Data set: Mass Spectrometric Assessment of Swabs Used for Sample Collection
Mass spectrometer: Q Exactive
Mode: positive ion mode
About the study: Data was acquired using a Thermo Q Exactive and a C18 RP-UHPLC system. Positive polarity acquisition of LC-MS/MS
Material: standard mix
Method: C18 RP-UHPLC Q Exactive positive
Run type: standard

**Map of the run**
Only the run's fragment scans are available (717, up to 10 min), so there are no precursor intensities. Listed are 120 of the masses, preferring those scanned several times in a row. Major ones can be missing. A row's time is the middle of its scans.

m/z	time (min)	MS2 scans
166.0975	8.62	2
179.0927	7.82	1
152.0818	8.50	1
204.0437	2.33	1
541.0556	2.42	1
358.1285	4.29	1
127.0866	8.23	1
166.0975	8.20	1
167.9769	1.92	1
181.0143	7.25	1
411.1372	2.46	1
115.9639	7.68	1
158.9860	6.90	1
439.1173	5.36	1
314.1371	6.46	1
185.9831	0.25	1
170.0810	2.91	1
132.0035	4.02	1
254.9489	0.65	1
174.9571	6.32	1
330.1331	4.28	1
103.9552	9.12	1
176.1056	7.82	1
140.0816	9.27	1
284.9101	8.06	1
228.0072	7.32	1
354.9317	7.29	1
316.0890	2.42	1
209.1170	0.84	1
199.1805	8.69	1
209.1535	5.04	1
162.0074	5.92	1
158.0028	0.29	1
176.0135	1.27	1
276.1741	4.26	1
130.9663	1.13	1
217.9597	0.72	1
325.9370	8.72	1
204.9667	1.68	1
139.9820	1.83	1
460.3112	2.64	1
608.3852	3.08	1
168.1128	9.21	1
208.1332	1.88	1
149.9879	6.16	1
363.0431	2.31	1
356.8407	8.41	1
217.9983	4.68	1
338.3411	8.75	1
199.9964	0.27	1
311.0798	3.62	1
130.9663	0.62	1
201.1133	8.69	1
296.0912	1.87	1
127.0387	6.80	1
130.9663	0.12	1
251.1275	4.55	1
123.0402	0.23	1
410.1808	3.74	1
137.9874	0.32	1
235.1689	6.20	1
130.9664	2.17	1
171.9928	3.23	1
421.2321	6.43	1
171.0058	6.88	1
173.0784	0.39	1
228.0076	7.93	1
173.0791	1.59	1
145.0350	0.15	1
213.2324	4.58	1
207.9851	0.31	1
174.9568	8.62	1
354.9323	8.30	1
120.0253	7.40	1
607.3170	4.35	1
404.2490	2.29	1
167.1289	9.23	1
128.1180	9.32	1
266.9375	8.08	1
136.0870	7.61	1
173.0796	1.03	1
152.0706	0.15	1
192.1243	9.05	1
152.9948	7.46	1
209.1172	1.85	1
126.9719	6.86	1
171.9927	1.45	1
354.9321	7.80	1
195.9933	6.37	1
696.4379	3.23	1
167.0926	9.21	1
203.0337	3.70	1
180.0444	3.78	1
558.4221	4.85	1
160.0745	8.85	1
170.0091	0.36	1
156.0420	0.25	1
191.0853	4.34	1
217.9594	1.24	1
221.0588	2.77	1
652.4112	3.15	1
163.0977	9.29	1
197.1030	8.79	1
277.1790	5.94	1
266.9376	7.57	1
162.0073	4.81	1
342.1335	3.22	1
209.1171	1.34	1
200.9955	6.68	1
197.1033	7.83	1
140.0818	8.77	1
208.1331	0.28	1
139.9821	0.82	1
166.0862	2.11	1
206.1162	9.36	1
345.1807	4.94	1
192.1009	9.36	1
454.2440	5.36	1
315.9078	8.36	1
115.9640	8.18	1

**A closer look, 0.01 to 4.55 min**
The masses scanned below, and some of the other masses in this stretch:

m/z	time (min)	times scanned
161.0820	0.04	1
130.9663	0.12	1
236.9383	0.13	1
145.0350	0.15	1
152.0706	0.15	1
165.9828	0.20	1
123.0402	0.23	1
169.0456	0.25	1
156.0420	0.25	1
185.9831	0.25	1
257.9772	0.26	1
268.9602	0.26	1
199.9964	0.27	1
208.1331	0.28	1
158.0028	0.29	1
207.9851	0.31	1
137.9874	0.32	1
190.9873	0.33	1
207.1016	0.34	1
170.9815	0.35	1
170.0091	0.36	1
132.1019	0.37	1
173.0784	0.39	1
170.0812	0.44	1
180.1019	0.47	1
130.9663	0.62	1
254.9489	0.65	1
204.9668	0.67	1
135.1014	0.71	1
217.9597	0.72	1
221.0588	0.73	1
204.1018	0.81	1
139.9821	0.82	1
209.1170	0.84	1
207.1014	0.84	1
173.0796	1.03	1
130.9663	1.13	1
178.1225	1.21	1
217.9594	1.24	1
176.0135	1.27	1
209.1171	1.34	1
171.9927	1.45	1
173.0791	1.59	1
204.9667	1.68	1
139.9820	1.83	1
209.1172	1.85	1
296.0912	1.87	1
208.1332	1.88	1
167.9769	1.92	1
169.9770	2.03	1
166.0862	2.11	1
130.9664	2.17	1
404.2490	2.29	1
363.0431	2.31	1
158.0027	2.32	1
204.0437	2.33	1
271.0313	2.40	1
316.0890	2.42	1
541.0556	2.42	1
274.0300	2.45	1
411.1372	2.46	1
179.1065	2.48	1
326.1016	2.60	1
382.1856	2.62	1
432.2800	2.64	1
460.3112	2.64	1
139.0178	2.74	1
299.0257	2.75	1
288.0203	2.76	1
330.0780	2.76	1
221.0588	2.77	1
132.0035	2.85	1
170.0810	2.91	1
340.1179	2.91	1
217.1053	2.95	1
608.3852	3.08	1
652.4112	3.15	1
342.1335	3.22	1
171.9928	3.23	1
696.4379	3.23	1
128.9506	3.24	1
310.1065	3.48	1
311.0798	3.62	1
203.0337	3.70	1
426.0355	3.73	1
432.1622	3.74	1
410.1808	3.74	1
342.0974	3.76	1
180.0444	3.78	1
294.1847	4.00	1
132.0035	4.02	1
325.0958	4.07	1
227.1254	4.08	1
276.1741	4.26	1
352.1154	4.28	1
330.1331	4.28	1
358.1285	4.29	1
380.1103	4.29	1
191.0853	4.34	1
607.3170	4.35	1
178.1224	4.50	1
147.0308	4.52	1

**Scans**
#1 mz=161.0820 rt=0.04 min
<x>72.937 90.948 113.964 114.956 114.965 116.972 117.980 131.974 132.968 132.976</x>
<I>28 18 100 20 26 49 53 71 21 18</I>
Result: Reads as inorganic or metal-containing ion. Confidence 0.80.

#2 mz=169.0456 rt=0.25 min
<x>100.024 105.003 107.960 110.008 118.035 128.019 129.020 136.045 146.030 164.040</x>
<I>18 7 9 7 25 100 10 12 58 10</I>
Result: Probably not a sample metabolite as such: magnesium adduct ion, MgC5H9N2O3+. This scan alone may not settle the call. Confidence 0.91.

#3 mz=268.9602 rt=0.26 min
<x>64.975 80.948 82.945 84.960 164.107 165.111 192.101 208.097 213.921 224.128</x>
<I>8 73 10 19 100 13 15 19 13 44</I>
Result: No formula scored well. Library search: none.

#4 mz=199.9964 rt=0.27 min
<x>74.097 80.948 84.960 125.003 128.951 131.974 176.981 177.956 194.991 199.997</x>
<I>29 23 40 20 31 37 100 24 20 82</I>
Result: Reads as inorganic or metal-containing ion. Confidence 0.80.

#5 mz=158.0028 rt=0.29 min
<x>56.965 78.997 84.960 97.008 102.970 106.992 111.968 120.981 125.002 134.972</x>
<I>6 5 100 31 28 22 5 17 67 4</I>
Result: Probably not a sample metabolite as such: calcium adduct ion, CaC6H4N3+. Confidence 0.67.

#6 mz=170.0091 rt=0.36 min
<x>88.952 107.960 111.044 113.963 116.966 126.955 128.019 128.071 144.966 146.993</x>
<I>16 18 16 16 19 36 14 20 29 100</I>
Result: Reads as inorganic or metal-containing ion. Confidence 0.80.

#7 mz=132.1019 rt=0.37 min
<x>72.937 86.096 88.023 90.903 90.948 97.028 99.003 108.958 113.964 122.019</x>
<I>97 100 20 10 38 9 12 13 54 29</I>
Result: Ion C6H14NO2+, likely [M+H]+ of C6H13NO2; structure open. Some main peaks are unassigned, so the spectrum may be mixed.

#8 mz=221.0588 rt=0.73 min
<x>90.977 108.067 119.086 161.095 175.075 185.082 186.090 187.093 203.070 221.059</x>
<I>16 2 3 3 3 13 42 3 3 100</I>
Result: Best ion formula, uncertain: C10H10ClN4+. The call may need more than this one scan. Confidence 0.75.
Assigned peaks: 185.082 C10H9N4+; 186.090 C10H10N4+•; 221.059 precursor

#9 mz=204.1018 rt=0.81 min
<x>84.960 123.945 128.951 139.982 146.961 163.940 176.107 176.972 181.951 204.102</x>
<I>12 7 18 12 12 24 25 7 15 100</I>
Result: Reads as inorganic or metal-containing ion. Confidence 0.80.

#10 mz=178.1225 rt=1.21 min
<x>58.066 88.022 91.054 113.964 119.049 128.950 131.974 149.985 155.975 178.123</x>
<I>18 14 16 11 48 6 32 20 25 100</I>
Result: Composition C11H16NO+; not identified further.

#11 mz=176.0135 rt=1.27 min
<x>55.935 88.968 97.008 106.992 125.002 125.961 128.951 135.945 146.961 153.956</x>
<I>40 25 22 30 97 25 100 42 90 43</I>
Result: Reads as inorganic or metal-containing ion. This scan alone may not settle the call. Confidence 0.78.

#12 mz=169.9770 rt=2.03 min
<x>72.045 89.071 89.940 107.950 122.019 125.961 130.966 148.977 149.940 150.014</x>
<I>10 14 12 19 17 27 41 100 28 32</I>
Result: Reads as inorganic or metal-containing ion. Confidence 0.80.

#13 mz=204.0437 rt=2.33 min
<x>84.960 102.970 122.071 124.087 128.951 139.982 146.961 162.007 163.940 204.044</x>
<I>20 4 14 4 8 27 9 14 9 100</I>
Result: Best ion formula, uncertain: C14H6NO+. May be an in-source fragment.

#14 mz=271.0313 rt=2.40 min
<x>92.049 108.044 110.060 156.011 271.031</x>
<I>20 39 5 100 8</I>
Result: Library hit: sulfamethizole; C9H10N4O2S2; [M+H]+; Cc1nnc(NS(=O)(=O)c2ccc(N)cc2)s1. Regioisomers cannot be ruled out by MS2.
Assigned peaks: 92.049 C6H6N+ (*c1ccc(N)cc1); 108.044 C6H6NO+; 110.060 C6H8NO+; 156.011 C6H6NO2S+ (*S(=O)(=O)c1ccc(N)cc1); 271.031 precursor

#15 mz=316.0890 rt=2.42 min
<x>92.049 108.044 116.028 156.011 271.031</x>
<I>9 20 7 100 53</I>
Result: Mass differences fit C2H7N to 271.031. No formula scored well. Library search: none.

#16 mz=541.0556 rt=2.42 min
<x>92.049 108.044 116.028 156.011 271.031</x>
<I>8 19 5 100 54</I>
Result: Appears at about the same time as scan 14, and the two masses fit one molecule, C9H10N4O2S2, as [M+H]+ there and [2M+H]+ here. Going by this scan only: Possibly a dimer of the ion at 271.031. No formula scored well. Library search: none.

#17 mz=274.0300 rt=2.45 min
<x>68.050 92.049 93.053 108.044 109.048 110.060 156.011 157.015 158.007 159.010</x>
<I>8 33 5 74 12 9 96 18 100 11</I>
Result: No formula scored well. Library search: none.

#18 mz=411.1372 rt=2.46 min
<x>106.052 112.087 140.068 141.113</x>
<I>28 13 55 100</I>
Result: No formula scored well. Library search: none.

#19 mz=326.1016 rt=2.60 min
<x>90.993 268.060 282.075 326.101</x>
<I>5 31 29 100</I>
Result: Composition C18H16NO5+; not identified further. This scan alone may not settle the call. Confidence 0.96.
Assigned peaks: 268.060 C15H10NO4+; 282.075 C16H12NO4+; 326.101 precursor

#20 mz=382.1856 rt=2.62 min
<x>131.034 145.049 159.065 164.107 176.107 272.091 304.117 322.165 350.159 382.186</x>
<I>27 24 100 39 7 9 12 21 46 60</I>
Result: Mass differences fit CH4O to 350.159, C2H4O2 to 322.165. Formula candidates: C19H28NO7+, score 0.88. If C19H28NO7+: assigned ions: 350.159 C18H24NO6+, 322.165 C17H24NO5+, 304.117 C16H18NO5+, 176.107 C11H14NO+, 164.107 C10H14NO+, 159.065 C7H11O4+, 145.049 C6H9O4+, 131.034 C5H7O4+. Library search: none.

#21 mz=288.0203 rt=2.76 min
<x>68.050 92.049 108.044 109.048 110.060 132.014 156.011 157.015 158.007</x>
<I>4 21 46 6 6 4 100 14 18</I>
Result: [M+H]+ of C10H10ClN3O3S; best candidate, uncertain: Cc1onc(NS(=O)(=O)c2ccc(N)cc2)c1Cl. Confidence 0.67.
Assigned peaks: 68.050 C4H6N+; 92.049 C6H6N+; 108.044 C6H6NO+; 110.060 C6H8NO+; 156.011 C6H6NO2S+
Possible structures for C10H10ClN3O3S [M+H]+ (probability): Cc1onc(NS(=O)(=O)c2ccc(N)cc2)c1Cl, p=67%; something else, p=33%

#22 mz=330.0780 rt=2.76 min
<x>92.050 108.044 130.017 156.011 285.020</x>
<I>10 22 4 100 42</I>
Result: Mass differences fit C2H7N to 285.020. Formula candidates: C9H20N3O6S2+, score 0.27. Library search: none.

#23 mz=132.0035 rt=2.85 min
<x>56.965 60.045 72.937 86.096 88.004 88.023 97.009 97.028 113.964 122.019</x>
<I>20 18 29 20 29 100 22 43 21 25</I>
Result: No formula scored well. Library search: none.

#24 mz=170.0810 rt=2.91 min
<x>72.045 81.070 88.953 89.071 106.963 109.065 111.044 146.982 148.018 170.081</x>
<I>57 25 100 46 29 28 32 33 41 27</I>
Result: Composition C8H12NO3+; not identified further. Another ion of the same compound would help confirm this. Some main peaks are unassigned, so the spectrum may be mixed.

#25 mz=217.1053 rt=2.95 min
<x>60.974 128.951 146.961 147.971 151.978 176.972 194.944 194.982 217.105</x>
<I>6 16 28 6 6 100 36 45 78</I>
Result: Reads as inorganic or metal-containing ion. Confidence 0.80.

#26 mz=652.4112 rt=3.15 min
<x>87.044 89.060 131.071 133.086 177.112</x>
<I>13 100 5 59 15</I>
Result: Likely HO-PEG14-OH, OCCOCCOCCOCCOCCOCCOCCOCCOCCOCCOCCOCCOCCOCCO (C28H58O15, [M+NH4]+). Confidence 0.86.
Assigned peaks: 87.044 C4H7O2+; 89.060 C4H9O2+ (*CCOCCO); 131.071 C6H11O3+; 133.086 C6H13O3+ (*CCOCCOCCO); 177.112 C8H17O4+ (*CCOCCOCCOCCO)
Possible structures for C28H58O15 [M+NH4]+ (probability): HO-PEG14-OH, OCCOCCOCCOCCOCCOCCOCCOCCOCCOCCOCCOCCOCCOCCO, p=86%; something else, p=14%

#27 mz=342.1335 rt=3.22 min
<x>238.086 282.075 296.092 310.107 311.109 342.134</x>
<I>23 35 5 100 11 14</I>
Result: Best ion formula, uncertain: C19H20NO5+. Confidence 0.60.
Assigned peaks: 238.086 C15H12NO2+; 282.075 C16H12NO4+; 296.092 C17H14NO4+; 310.107 C18H16NO4+; 342.134 precursor

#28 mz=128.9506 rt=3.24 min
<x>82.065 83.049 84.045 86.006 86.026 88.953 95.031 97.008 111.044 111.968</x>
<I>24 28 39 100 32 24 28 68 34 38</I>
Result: No formula scored well. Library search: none.

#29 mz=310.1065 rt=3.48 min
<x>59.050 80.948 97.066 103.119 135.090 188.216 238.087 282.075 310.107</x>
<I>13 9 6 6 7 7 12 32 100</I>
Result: Mass differences fit C2H4 to 282.075. No formula scored well. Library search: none.

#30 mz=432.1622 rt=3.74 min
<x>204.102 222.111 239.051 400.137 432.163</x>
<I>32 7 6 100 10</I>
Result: Ion C20H27NNaO8+, likely [M+Na]+ of C20H27NO8; structure open. Another ion of the same compound would help confirm this. Confidence 0.79.
Assigned peaks: 204.102 C12H14NO2+; 222.111 C10H17NNaO3+; 400.137 C19H23NNaO7+; 432.163 precursor

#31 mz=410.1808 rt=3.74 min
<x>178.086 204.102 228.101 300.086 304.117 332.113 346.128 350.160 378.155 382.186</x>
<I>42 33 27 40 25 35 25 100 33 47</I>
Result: Appears at about the same time as scan 30, and the two masses fit one molecule, C20H27NO8, as [M+Na]+ there and [M+H]+ here. So this ion is probably C20H28NO8+.
Assigned peaks: 178.086 C10H12NO2+; 204.102 C12H14NO2+; 228.101 C14H14NO2+; 304.117 C16H18NO5+; 332.113 C17H18NO6+; 346.128 C18H20NO6+; 350.160 C18H24NO6+; 378.155 C19H24NO7+; 382.186 C19H28NO7+

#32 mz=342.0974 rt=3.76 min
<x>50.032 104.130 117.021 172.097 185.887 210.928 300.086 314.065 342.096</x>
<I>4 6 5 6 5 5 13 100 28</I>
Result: Mass differences fit C2H2O to 300.086. Formula candidates: C18H16NO6+, score 0.77. If right, neutral C18H15NO6, [M+H]+. If C18H16NO6+: assigned ions: 314.065 C16H12NO6+, 300.086 C16H14NO5+. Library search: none.

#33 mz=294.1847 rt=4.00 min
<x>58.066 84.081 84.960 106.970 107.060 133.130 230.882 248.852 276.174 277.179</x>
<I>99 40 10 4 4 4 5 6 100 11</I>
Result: [M+H]+ of C20H23NO; best candidate, uncertain: E-10-Hydroxyamitriptyline, CN(C)CCC=C1c2ccccc2CC(O)c2ccccc21. Confidence 0.69. Likely class: Dibenzocycloheptenes.
Assigned peaks: 58.066 C3H8N+; 84.081 C5H10N+; 276.174 C20H22N+
Possible structures for C20H23NO [M+H]+ (probability): E-10-Hydroxyamitriptyline, CN(C)CCC=C1c2ccccc2CC(O)c2ccccc21, p=69%; CN(C)CCCC1(O)c2ccccc2C=Cc2ccccc21, p=7%; something else, p=24%

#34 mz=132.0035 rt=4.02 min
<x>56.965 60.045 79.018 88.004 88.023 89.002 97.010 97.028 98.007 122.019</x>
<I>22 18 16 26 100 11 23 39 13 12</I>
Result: No formula scored well. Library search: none.

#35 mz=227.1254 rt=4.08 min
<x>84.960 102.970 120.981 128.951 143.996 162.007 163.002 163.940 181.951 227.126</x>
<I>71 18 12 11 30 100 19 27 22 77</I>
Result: Best ion formula, uncertain: C10H20NaO4+. The call may need more than this one scan. Some main peaks are unassigned, so the spectrum may be mixed.

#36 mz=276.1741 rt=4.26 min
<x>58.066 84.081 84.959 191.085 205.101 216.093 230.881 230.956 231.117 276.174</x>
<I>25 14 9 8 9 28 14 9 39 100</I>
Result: Likely cyclobenzaprine, CN(C)CCC=C1c2ccccc2C=Cc2ccccc21 (C20H21N, [M+H]+). Confidence 0.70. Likely class: Dibenzocycloheptenes.
Assigned peaks: 58.066 C3H8N+ dimethyliminium; 84.081 C5H10N+; 191.085 C15H11+; 205.101 C16H13+ (*C=C1c2ccccc2C=Cc2ccccc21); 216.093 C17H12+•; 231.117 C18H15+; 276.174 precursor
Possible structures for C20H21N [M+H]+ (probability): cyclobenzaprine, CN(C)CCC=C1c2ccccc2C=Cc2ccccc21, p=70%; something else, p=30%

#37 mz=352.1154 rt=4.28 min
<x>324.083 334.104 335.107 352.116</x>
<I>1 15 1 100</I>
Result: Ion C18H19NNaO5+, likely [M+Na]+ of C18H19NO5; structure open. Confidence 0.74.
Assigned peaks: 324.083 C16H15NNaO5+; 334.104 C18H17NNaO4+; 352.116 precursor

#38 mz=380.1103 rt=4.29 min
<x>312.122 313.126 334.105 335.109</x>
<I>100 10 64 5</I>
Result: Best ion formula, uncertain: C19H19NNaO6+. Another ion of the same compound would help confirm this. Confidence 0.89.
Assigned peaks: 312.122 C18H18NO4+; 334.105 C18H17NNaO4+

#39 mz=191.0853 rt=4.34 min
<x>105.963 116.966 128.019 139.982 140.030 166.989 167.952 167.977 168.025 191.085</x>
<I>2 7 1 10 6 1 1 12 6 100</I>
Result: Best ion formula, uncertain: C15H11+. May be an in-source fragment.

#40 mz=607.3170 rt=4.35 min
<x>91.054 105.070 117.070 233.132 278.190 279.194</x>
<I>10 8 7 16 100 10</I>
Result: No formula scored well. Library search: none.

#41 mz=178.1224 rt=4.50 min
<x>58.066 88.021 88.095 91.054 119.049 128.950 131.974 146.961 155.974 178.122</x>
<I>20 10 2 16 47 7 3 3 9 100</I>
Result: Composition C11H16NO+; not identified further. This scan alone may not settle the call. Confidence 0.98.
Assigned peaks: 58.066 C3H8N+; 91.054 C7H7+; 119.049 C8H7O+; 178.122 precursor
Possible structures for C11H16NO [M]+ (probability): (2-formylphenyl)methyl-trimethylazanium, C[N+](C)(C)Cc1ccccc1C=O, p=25%; trimethyl(phenacyl)azanium, C[N+](C)(C)CC(=O)c1ccccc1, p=15%; (3-formylphenyl)methyl-trimethylazanium, C[N+](C)(C)Cc1cccc(C=O)c1, p=9%; (4-formylphenyl)methyl-trimethylazanium, C[N+](C)(C)Cc1ccc(C=O)cc1, p=6%; something else, p=45%

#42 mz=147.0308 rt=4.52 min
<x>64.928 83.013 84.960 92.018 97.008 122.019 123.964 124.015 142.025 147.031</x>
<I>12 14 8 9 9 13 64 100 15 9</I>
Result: No formula scored well. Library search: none.

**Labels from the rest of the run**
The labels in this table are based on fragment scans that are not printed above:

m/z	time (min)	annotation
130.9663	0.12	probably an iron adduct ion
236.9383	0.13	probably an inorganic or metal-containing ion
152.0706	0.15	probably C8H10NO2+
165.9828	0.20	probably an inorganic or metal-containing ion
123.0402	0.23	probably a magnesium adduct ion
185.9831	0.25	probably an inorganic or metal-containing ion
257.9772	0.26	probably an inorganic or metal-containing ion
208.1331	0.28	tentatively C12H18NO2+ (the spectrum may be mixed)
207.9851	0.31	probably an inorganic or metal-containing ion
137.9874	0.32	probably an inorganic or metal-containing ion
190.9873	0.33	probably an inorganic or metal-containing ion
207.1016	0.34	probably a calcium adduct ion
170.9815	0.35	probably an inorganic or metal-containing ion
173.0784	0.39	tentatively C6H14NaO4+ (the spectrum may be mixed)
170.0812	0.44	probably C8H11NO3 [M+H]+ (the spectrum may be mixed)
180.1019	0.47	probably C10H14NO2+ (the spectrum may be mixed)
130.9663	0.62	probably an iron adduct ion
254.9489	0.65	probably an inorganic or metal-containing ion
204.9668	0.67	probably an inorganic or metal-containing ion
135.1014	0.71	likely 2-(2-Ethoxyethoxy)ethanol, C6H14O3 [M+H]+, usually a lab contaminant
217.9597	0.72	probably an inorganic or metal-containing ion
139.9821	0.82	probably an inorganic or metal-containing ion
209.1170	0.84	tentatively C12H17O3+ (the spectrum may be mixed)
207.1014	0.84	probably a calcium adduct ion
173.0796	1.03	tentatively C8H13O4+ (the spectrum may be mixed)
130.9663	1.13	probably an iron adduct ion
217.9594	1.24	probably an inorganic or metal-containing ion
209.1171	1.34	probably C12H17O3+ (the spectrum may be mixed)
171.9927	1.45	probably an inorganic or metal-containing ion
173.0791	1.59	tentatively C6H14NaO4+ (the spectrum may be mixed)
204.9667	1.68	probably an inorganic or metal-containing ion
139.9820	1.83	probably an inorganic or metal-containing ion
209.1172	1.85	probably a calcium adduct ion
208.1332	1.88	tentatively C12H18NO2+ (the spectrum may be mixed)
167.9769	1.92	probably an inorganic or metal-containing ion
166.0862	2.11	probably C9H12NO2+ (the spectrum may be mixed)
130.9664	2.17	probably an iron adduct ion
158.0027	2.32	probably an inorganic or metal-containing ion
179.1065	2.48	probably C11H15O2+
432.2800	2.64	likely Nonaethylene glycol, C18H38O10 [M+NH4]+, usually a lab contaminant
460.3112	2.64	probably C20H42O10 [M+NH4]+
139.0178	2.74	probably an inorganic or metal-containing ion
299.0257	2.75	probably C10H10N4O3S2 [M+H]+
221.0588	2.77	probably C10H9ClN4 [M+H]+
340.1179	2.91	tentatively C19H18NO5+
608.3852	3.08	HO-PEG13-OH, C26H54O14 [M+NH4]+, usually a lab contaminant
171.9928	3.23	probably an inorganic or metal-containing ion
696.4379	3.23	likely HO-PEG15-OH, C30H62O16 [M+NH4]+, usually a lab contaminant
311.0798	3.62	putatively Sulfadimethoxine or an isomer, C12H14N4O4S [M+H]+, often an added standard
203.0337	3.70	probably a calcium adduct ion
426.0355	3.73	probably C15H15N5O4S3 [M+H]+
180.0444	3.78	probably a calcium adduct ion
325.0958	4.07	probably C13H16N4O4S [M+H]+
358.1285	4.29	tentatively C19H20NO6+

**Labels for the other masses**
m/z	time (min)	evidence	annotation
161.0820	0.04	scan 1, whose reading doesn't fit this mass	unknown
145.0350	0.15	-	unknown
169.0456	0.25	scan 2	probably a magnesium adduct ion
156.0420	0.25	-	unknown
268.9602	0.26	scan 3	unknown
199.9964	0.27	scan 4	probably an inorganic or metal-containing ion
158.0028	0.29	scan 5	probably a calcium adduct ion
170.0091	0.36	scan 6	probably an inorganic or metal-containing ion
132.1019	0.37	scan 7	probably C6H13NO2 [M+H]+ (the spectrum may be mixed)
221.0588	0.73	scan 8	tentatively C10H10ClN4+
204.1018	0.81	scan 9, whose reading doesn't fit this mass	unknown
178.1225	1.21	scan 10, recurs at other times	probably C11H16NO+ (perhaps background, or a peak's tail)
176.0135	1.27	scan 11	probably an inorganic or metal-containing ion
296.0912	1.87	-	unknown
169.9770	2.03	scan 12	probably an inorganic or metal-containing ion
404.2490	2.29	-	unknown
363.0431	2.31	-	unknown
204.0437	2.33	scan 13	tentatively C14H6NO+
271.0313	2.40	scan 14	putatively sulfamethizole, C9H10N4O2S2 [M+H]+, often an added standard
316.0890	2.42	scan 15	unknown
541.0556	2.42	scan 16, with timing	probably [2M+H]+ of the molecule that gives 271.0313 (putatively sulfamethizole), often an added standard
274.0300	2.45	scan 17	unknown
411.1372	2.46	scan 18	unknown
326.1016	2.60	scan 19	probably C18H16NO5+
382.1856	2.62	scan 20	unknown
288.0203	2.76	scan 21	tentatively Cc1onc(NS(=O)(=O)c2ccc(N)cc2)c1Cl, C10H10ClN3O3S [M+H]+, often an added standard
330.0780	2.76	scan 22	unknown
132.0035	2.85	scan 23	unknown
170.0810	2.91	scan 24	probably C8H12NO3+ (the spectrum may be mixed)
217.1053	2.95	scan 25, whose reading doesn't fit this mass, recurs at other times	unknown (perhaps background, or a peak's tail)
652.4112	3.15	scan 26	likely HO-PEG14-OH, C28H58O15 [M+NH4]+, usually a lab contaminant
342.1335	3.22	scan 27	tentatively C19H20NO5+
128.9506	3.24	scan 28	unknown
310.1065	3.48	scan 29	unknown
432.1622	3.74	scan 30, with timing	probably [M+Na]+ of the molecule that gives 410.1808 (C20H27NO8)
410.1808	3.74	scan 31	probably C20H27NO8 [M+H]+
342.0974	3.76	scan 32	unknown
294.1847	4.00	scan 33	tentatively E-10-Hydroxyamitriptyline, C20H23NO [M+H]+
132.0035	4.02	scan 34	unknown
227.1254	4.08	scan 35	tentatively C10H20NaO4+ (the spectrum may be mixed)
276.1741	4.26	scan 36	likely cyclobenzaprine, C20H21N [M+H]+
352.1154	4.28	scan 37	probably C18H19NO5 [M+Na]+
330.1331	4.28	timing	probably [M+H]+ of the molecule that gives 352.1154 (C18H19NO5)
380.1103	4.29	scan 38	tentatively C19H19NNaO6+
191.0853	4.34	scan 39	tentatively C15H11+
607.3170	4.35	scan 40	unknown
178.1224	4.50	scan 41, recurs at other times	probably C11H16NO+ (perhaps background, or a peak's tail)
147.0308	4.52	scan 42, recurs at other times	unknown (perhaps background, or a peak's tail)

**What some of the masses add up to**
- At 2.40 min, 2 masses probably come from one molecule, putatively sulfamethizole (C9H10N4O2S2), often an added standard: 271.0313 [M+H]+ and 541.0556 [2M+H]+.
- At 3.74 min, 2 masses probably come from one molecule, C20H27NO8: 410.1808 [M+H]+ and 432.1622 [M+Na]+.
- At 4.28 min, 2 masses probably come from one molecule, C18H19NO5: 352.1154 [M+Na]+ and 330.1331 [M+H]+.